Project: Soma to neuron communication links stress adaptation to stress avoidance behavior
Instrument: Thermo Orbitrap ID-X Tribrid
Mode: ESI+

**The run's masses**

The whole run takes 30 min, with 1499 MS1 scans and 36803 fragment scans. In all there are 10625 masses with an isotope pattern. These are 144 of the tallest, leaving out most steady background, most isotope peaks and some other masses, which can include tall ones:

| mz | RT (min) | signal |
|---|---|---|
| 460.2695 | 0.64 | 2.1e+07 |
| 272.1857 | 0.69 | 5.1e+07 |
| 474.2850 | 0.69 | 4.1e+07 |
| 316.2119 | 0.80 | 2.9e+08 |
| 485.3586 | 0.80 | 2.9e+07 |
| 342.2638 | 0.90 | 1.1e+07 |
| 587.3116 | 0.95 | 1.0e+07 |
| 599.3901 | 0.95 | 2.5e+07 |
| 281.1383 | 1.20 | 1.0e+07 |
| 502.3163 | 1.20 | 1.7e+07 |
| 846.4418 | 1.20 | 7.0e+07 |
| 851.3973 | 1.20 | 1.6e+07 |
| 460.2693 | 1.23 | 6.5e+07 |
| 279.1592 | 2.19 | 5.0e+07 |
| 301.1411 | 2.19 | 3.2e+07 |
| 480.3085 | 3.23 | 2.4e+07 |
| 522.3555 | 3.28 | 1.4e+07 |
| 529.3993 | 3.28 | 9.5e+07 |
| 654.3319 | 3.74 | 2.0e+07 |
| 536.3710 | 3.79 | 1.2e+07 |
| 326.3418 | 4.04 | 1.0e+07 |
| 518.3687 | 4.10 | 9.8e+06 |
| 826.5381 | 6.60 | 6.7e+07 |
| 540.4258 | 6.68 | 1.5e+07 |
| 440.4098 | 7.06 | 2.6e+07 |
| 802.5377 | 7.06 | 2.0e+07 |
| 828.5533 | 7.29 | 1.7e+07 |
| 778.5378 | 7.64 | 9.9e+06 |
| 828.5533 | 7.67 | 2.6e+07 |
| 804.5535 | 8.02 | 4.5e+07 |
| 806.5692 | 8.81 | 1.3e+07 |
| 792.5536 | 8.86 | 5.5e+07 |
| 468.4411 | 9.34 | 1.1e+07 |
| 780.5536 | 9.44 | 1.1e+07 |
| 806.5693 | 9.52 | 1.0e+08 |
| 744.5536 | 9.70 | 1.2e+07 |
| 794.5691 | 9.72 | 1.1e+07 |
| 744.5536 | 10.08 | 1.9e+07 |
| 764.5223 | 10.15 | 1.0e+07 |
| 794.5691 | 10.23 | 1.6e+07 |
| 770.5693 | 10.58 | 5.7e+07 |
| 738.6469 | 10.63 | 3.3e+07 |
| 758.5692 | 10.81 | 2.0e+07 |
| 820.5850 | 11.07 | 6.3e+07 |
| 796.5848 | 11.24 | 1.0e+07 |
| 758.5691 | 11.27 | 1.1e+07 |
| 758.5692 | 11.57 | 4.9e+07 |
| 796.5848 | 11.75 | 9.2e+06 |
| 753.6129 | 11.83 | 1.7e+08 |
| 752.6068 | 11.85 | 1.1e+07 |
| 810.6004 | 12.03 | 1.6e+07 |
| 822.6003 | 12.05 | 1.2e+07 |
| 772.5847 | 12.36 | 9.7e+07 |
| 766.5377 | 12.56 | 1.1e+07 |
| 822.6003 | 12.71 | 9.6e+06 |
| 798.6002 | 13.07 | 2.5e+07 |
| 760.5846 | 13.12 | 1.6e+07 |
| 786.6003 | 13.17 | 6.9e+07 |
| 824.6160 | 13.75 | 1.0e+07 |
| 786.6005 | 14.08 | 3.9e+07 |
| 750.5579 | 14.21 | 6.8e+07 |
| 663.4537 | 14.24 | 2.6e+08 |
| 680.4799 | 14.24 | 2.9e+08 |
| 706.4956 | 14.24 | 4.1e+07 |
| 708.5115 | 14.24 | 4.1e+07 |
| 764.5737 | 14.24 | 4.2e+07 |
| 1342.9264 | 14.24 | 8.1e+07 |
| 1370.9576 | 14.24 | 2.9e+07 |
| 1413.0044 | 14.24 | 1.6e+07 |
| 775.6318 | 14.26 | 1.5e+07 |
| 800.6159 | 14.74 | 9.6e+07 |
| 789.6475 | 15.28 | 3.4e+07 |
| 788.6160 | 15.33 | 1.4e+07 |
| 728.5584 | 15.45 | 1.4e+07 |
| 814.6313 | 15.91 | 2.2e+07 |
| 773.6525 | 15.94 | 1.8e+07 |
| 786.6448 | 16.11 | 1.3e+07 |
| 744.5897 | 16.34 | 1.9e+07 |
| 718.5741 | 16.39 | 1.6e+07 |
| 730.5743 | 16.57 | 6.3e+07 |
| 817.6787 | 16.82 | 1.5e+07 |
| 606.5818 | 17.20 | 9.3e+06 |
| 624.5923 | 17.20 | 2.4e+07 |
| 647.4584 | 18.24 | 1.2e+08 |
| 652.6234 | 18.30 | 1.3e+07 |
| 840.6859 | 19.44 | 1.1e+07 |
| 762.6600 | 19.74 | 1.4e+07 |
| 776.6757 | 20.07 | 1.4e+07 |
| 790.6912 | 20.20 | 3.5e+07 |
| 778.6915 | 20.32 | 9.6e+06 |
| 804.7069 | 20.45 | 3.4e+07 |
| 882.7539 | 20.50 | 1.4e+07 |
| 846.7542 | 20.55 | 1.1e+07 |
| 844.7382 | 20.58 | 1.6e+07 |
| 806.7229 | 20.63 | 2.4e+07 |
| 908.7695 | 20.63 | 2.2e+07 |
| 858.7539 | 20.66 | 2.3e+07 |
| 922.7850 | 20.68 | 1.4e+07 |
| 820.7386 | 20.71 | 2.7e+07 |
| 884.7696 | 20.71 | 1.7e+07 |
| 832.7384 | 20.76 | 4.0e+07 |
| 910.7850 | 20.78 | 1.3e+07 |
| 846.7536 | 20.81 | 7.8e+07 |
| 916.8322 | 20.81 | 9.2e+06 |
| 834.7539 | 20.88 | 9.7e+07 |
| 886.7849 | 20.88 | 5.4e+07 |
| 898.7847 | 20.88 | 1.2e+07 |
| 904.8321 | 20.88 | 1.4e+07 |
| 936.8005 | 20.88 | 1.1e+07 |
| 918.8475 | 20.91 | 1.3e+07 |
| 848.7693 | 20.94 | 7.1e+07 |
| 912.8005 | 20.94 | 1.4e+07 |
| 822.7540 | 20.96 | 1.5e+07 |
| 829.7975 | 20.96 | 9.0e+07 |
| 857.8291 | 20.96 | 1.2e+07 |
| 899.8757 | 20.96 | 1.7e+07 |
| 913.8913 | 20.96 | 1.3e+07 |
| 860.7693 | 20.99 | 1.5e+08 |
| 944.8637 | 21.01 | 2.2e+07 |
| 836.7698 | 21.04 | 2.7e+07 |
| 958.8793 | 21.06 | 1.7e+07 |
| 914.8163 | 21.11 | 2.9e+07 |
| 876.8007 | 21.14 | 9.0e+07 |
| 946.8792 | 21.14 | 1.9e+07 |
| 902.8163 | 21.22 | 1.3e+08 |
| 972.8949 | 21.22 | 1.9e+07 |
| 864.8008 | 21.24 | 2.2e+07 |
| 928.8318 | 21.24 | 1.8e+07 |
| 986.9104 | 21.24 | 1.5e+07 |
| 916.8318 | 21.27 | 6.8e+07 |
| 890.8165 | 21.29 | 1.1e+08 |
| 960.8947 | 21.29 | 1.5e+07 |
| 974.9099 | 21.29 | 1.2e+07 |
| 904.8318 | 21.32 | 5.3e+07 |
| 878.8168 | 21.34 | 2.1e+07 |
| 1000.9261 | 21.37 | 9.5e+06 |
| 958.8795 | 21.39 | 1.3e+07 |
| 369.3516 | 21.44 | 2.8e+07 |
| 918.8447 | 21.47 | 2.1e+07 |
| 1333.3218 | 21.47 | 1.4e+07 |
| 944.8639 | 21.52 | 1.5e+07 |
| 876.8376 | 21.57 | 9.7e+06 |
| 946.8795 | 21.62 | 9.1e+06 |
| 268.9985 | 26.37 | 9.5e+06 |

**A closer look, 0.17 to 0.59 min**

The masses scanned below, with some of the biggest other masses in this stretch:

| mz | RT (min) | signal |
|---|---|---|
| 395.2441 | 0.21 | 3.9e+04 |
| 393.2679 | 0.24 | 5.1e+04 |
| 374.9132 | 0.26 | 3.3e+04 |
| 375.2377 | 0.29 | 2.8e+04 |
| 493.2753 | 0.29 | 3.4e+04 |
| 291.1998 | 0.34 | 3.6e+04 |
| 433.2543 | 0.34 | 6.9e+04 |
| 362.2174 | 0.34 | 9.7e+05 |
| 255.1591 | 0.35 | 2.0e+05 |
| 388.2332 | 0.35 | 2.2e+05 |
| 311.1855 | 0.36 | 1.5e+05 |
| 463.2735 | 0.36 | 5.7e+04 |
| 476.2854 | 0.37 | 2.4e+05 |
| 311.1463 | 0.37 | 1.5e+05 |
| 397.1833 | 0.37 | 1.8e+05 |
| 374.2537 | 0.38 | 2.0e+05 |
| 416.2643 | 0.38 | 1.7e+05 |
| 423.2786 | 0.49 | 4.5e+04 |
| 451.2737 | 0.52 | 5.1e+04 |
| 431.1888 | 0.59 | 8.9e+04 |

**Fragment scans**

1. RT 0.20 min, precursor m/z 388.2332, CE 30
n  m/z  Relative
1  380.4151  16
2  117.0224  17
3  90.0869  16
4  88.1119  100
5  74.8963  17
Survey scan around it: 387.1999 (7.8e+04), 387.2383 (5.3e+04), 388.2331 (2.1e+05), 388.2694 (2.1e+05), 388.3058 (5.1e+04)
Ion formula probably C19H34NO7+. A better scan would help confirm this. The spectrum may be mixed.
Assigned peaks: 88.1119 C5H14N+

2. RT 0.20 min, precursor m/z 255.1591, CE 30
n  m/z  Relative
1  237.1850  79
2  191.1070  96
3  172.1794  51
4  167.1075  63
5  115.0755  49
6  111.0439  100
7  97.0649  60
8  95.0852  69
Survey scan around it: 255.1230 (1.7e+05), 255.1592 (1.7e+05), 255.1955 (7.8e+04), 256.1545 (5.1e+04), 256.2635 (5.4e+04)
Ion formula probably C14H23O4+. A better scan would help confirm this. The spectrum may be mixed.
Assigned peaks: 191.1070 C12H15O2+; 115.0755 C6H11O2+; 111.0439 C6H7O2+; 97.0649 C6H9O+; 95.0852 C7H11+

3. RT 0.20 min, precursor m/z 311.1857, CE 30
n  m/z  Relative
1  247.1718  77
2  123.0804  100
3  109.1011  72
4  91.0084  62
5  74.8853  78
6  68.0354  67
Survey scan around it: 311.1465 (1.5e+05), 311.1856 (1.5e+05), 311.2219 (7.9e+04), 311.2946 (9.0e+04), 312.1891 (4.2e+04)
Ion formula probably C17H27O5+. A better scan would help confirm this. The spectrum may be mixed.

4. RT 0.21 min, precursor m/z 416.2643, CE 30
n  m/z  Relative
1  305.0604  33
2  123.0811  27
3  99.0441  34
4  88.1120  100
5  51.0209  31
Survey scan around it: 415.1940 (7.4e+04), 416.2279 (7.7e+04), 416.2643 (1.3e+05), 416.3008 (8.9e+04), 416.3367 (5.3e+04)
Ion formula probably C21H38NO7+. A better scan would help confirm this. The spectrum may be mixed.
Assigned peaks: 123.0811 C8H11O+; 99.0441 C5H7O2+; 88.1120 C5H14N+

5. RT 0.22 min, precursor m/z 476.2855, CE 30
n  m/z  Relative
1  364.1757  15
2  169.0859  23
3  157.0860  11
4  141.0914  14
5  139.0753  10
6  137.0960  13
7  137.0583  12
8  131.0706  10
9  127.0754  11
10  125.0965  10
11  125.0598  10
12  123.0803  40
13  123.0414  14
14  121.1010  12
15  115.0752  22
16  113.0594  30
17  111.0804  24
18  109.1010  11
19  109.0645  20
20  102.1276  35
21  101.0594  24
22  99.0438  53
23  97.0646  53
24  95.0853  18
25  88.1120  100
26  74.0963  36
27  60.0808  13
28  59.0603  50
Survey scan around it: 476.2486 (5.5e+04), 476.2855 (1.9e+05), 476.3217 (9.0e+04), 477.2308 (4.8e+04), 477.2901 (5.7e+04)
By mass alone: 169.0859 C9H13O3+, 157.0860 C8H13O3+, 139.0753 C8H11O2+, 137.0960 C9H13O+, 127.0754 C7H11O2+, 125.0598 C7H9O2+, 123.0803 C8H11O+, 121.1010 C9H13+, 115.0752 C6H11O2+, 113.0594 C6H9O2+, 111.0804 C7H11O+, 109.1010 C8H13+, 109.0645 C7H9O+, 102.1276 C6H16N+, 101.0594 C5H9O2+, 99.0438 C5H7O2+, 97.0646 C6H9O+, 95.0853 C7H11+, 88.1120 C5H14N+, 74.0963 C4H12N+, 60.0808 C3H10N+, 59.0603 C2H7N2+.

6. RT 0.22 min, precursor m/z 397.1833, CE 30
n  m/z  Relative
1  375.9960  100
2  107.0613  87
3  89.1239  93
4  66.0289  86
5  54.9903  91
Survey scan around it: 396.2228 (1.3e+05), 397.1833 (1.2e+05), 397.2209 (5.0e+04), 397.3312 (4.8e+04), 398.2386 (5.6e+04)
Ion formula probably C18H30NaO8+. Another ion of the same compound would help confirm this. Some main peaks are unassigned, so the spectrum may be mixed. The spectrum may be mixed.

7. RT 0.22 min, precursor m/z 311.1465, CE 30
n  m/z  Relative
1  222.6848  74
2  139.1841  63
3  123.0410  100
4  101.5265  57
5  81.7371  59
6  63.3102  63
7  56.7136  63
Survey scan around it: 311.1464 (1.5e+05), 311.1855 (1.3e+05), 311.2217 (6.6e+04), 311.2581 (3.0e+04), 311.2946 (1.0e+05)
Ion formula probably C14H24NaO6+. Another ion of the same compound would help confirm this. Some main peaks are unassigned, so the spectrum may be mixed. The spectrum may be mixed.

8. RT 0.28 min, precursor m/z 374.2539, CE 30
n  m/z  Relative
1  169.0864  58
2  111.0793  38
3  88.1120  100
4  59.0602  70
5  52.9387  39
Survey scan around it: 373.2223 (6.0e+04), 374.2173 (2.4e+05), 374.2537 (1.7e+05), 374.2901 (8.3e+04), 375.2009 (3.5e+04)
Ion formula probably C19H36NO6+. A better scan would help confirm this. The spectrum may be mixed.
Assigned peaks: 169.0864 C9H13O3+; 111.0793 C7H11O+; 88.1120 C5H14N+

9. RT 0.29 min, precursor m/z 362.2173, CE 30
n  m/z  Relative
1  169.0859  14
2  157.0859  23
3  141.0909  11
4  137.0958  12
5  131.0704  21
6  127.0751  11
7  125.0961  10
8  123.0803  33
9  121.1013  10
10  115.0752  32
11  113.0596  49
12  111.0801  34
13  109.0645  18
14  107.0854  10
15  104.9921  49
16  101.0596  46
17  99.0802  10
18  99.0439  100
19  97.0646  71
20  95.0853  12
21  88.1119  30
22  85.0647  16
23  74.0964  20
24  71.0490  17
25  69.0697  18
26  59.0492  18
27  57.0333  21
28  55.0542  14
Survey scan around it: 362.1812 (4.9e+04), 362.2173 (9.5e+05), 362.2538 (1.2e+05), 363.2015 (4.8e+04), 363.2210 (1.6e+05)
Ion formula probably C17H32NO7+.
Assigned peaks: 169.0859 C9H13O3+; 157.0859 C8H13O3+; 141.0909 C8H13O2+; 137.0958 C9H13O+; 131.0704 C6H11O3+; 127.0751 C7H11O2+; 125.0961 C8H13O+; 123.0803 C8H11O+; 121.1013 C9H13+; 115.0752 C6H11O2+; 113.0596 C6H9O2+; 111.0801 C7H11O+; 109.0645 C7H9O+; 107.0854 C8H11+; 101.0596 C5H9O2+; 99.0802 C6H11O+; 99.0439 C5H7O2+; 97.0646 C6H9O+; 95.0853 C7H11+; 85.0647 C5H9O+; 71.0490 C4H7O+; 69.0697 C5H9+; 59.0492 C3H7O+; 57.0333 C3H5O+; 55.0542 C4H7+

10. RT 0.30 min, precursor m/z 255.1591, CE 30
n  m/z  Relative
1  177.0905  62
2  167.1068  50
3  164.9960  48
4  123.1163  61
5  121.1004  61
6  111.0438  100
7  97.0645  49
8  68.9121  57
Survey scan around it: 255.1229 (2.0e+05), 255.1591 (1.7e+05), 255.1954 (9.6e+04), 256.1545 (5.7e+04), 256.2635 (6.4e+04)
Ion formula probably C14H23O4+. The spectrum may be mixed.
Assigned peaks: 177.0905 C11H13O2+; 167.1068 C10H15O2+ loss of C4H8O2; 123.1163 C9H15+; 121.1004 C9H13+; 111.0438 C6H7O2+; 97.0645 C6H9O+

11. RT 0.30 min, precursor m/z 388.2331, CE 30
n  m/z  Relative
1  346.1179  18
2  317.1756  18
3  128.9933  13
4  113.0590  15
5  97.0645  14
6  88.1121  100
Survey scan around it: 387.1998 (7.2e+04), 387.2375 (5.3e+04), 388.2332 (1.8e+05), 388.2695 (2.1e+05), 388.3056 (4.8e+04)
Ion formula probably C19H34NO7+. A better scan would help confirm this. The spectrum may be mixed.
Assigned peaks: 113.0590 C6H9O2+; 97.0645 C6H9O+; 88.1121 C5H14N+

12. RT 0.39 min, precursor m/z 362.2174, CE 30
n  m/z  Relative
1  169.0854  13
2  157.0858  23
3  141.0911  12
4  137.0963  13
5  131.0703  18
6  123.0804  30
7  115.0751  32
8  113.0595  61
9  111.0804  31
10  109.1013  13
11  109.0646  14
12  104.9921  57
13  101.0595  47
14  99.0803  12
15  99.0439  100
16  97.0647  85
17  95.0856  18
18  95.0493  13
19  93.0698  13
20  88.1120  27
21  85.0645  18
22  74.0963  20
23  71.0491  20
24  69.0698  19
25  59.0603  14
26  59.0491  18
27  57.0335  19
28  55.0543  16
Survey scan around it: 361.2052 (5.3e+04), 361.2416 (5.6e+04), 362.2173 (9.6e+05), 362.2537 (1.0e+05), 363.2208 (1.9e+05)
Ion formula probably C17H32NO7+.
Assigned peaks: 169.0854 C9H13O3+; 157.0858 C8H13O3+; 141.0911 C8H13O2+; 137.0963 C9H13O+; 131.0703 C6H11O3+; 123.0804 C8H11O+; 115.0751 C6H11O2+; 113.0595 C6H9O2+; 111.0804 C7H11O+; 109.1013 C8H13+; 109.0646 C7H9O+; 101.0595 C5H9O2+; 99.0803 C6H11O+; 99.0439 C5H7O2+; 97.0647 C6H9O+; 95.0856 C7H11+; 95.0493 C6H7O+; 93.0698 C7H9+; 85.0645 C5H9O+; 71.0491 C4H7O+; 69.0698 C5H9+; 59.0491 C3H7O+; 57.0335 C3H5O+; 55.0543 C4H7+

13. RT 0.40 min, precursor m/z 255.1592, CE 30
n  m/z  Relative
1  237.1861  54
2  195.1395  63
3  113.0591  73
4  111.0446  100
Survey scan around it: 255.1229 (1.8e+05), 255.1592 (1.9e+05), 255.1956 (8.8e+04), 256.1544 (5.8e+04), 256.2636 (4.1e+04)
Composition C14H23O4+; not identified further. A better scan would help confirm this. The spectrum may be mixed.
Assigned peaks: 113.0591 C6H9O2+; 111.0446 C6H7O2+

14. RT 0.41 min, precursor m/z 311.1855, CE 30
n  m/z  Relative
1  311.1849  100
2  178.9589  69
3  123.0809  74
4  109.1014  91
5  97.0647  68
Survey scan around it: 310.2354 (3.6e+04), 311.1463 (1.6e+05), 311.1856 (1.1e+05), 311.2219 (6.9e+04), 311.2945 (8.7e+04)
Ion formula probably C17H27O5+. A better scan would help confirm this. The spectrum may be mixed.
Assigned peaks: 311.1849 C17H27O5+ precursor; 123.0809 C8H11O+; 109.1014 C8H13+; 97.0647 C6H9O+

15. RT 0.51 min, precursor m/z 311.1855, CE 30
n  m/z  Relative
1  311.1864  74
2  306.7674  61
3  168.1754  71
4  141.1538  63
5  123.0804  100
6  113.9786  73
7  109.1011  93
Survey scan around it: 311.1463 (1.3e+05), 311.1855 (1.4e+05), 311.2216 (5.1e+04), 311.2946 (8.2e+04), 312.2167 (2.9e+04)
Ion formula probably C17H27O5+. A better scan would help confirm this. Some main peaks are unassigned, so the spectrum may be mixed. The spectrum may be mixed.

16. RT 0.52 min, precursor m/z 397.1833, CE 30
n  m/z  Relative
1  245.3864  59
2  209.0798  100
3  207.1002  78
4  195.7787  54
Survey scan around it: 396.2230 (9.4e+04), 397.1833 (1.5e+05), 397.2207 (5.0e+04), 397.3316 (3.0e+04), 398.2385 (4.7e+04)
Ion formula probably C18H30NaO8+. Another ion of the same compound would help confirm this. The spectrum may be mixed.

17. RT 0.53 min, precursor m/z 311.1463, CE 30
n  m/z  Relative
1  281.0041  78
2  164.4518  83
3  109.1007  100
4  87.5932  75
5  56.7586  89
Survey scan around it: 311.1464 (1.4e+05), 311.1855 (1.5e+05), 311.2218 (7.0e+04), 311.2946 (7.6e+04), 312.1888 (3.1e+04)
Ion formula probably C14H24NaO6+. Another ion of the same compound would help confirm this. Some main peaks are unassigned, so the spectrum may be mixed. The spectrum may be mixed.

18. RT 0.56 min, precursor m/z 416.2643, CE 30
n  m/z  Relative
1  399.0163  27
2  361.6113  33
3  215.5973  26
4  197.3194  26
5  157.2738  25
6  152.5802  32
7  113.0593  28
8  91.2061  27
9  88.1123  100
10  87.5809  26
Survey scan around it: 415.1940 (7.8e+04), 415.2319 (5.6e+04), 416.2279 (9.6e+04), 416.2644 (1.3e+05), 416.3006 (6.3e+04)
Ion formula probably C21H38NO7+. Another ion of the same compound would help confirm this. Some main peaks are unassigned, so the spectrum may be mixed. The spectrum may be mixed.

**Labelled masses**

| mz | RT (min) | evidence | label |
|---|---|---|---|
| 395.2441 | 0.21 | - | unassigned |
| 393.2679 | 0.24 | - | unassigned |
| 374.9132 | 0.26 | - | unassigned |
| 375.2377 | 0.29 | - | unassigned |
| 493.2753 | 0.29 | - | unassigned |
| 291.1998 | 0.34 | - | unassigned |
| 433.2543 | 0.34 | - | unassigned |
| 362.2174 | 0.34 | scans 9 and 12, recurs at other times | tentatively C17H32NO7+ (perhaps background, or a peak's tail) |
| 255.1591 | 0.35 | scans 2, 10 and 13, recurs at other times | tentatively C14H23O4+ (the spectrum may be mixed) (perhaps background, or a peak's tail) |
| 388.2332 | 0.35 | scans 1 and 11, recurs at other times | tentatively C19H34NO7+ (the spectrum may be mixed) (perhaps background, or a peak's tail) |
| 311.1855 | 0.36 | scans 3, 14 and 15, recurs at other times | tentatively C17H27O5+ (the spectrum may be mixed) (perhaps background, or a peak's tail) |
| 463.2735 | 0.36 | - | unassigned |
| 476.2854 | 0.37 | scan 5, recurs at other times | unassigned (perhaps background, or a peak's tail) |
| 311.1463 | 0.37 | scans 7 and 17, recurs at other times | tentatively C14H24NaO6+ (the spectrum may be mixed) (perhaps background, or a peak's tail) |
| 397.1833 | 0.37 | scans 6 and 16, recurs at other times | tentatively C18H30NaO8+ (the spectrum may be mixed) (perhaps background, or a peak's tail) |
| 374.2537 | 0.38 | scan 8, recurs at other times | tentatively C19H36NO6+ (the spectrum may be mixed) (perhaps background, or a peak's tail) |
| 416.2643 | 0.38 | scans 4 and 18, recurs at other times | tentatively C21H38NO7+ (the spectrum may be mixed) (perhaps background, or a peak's tail) |
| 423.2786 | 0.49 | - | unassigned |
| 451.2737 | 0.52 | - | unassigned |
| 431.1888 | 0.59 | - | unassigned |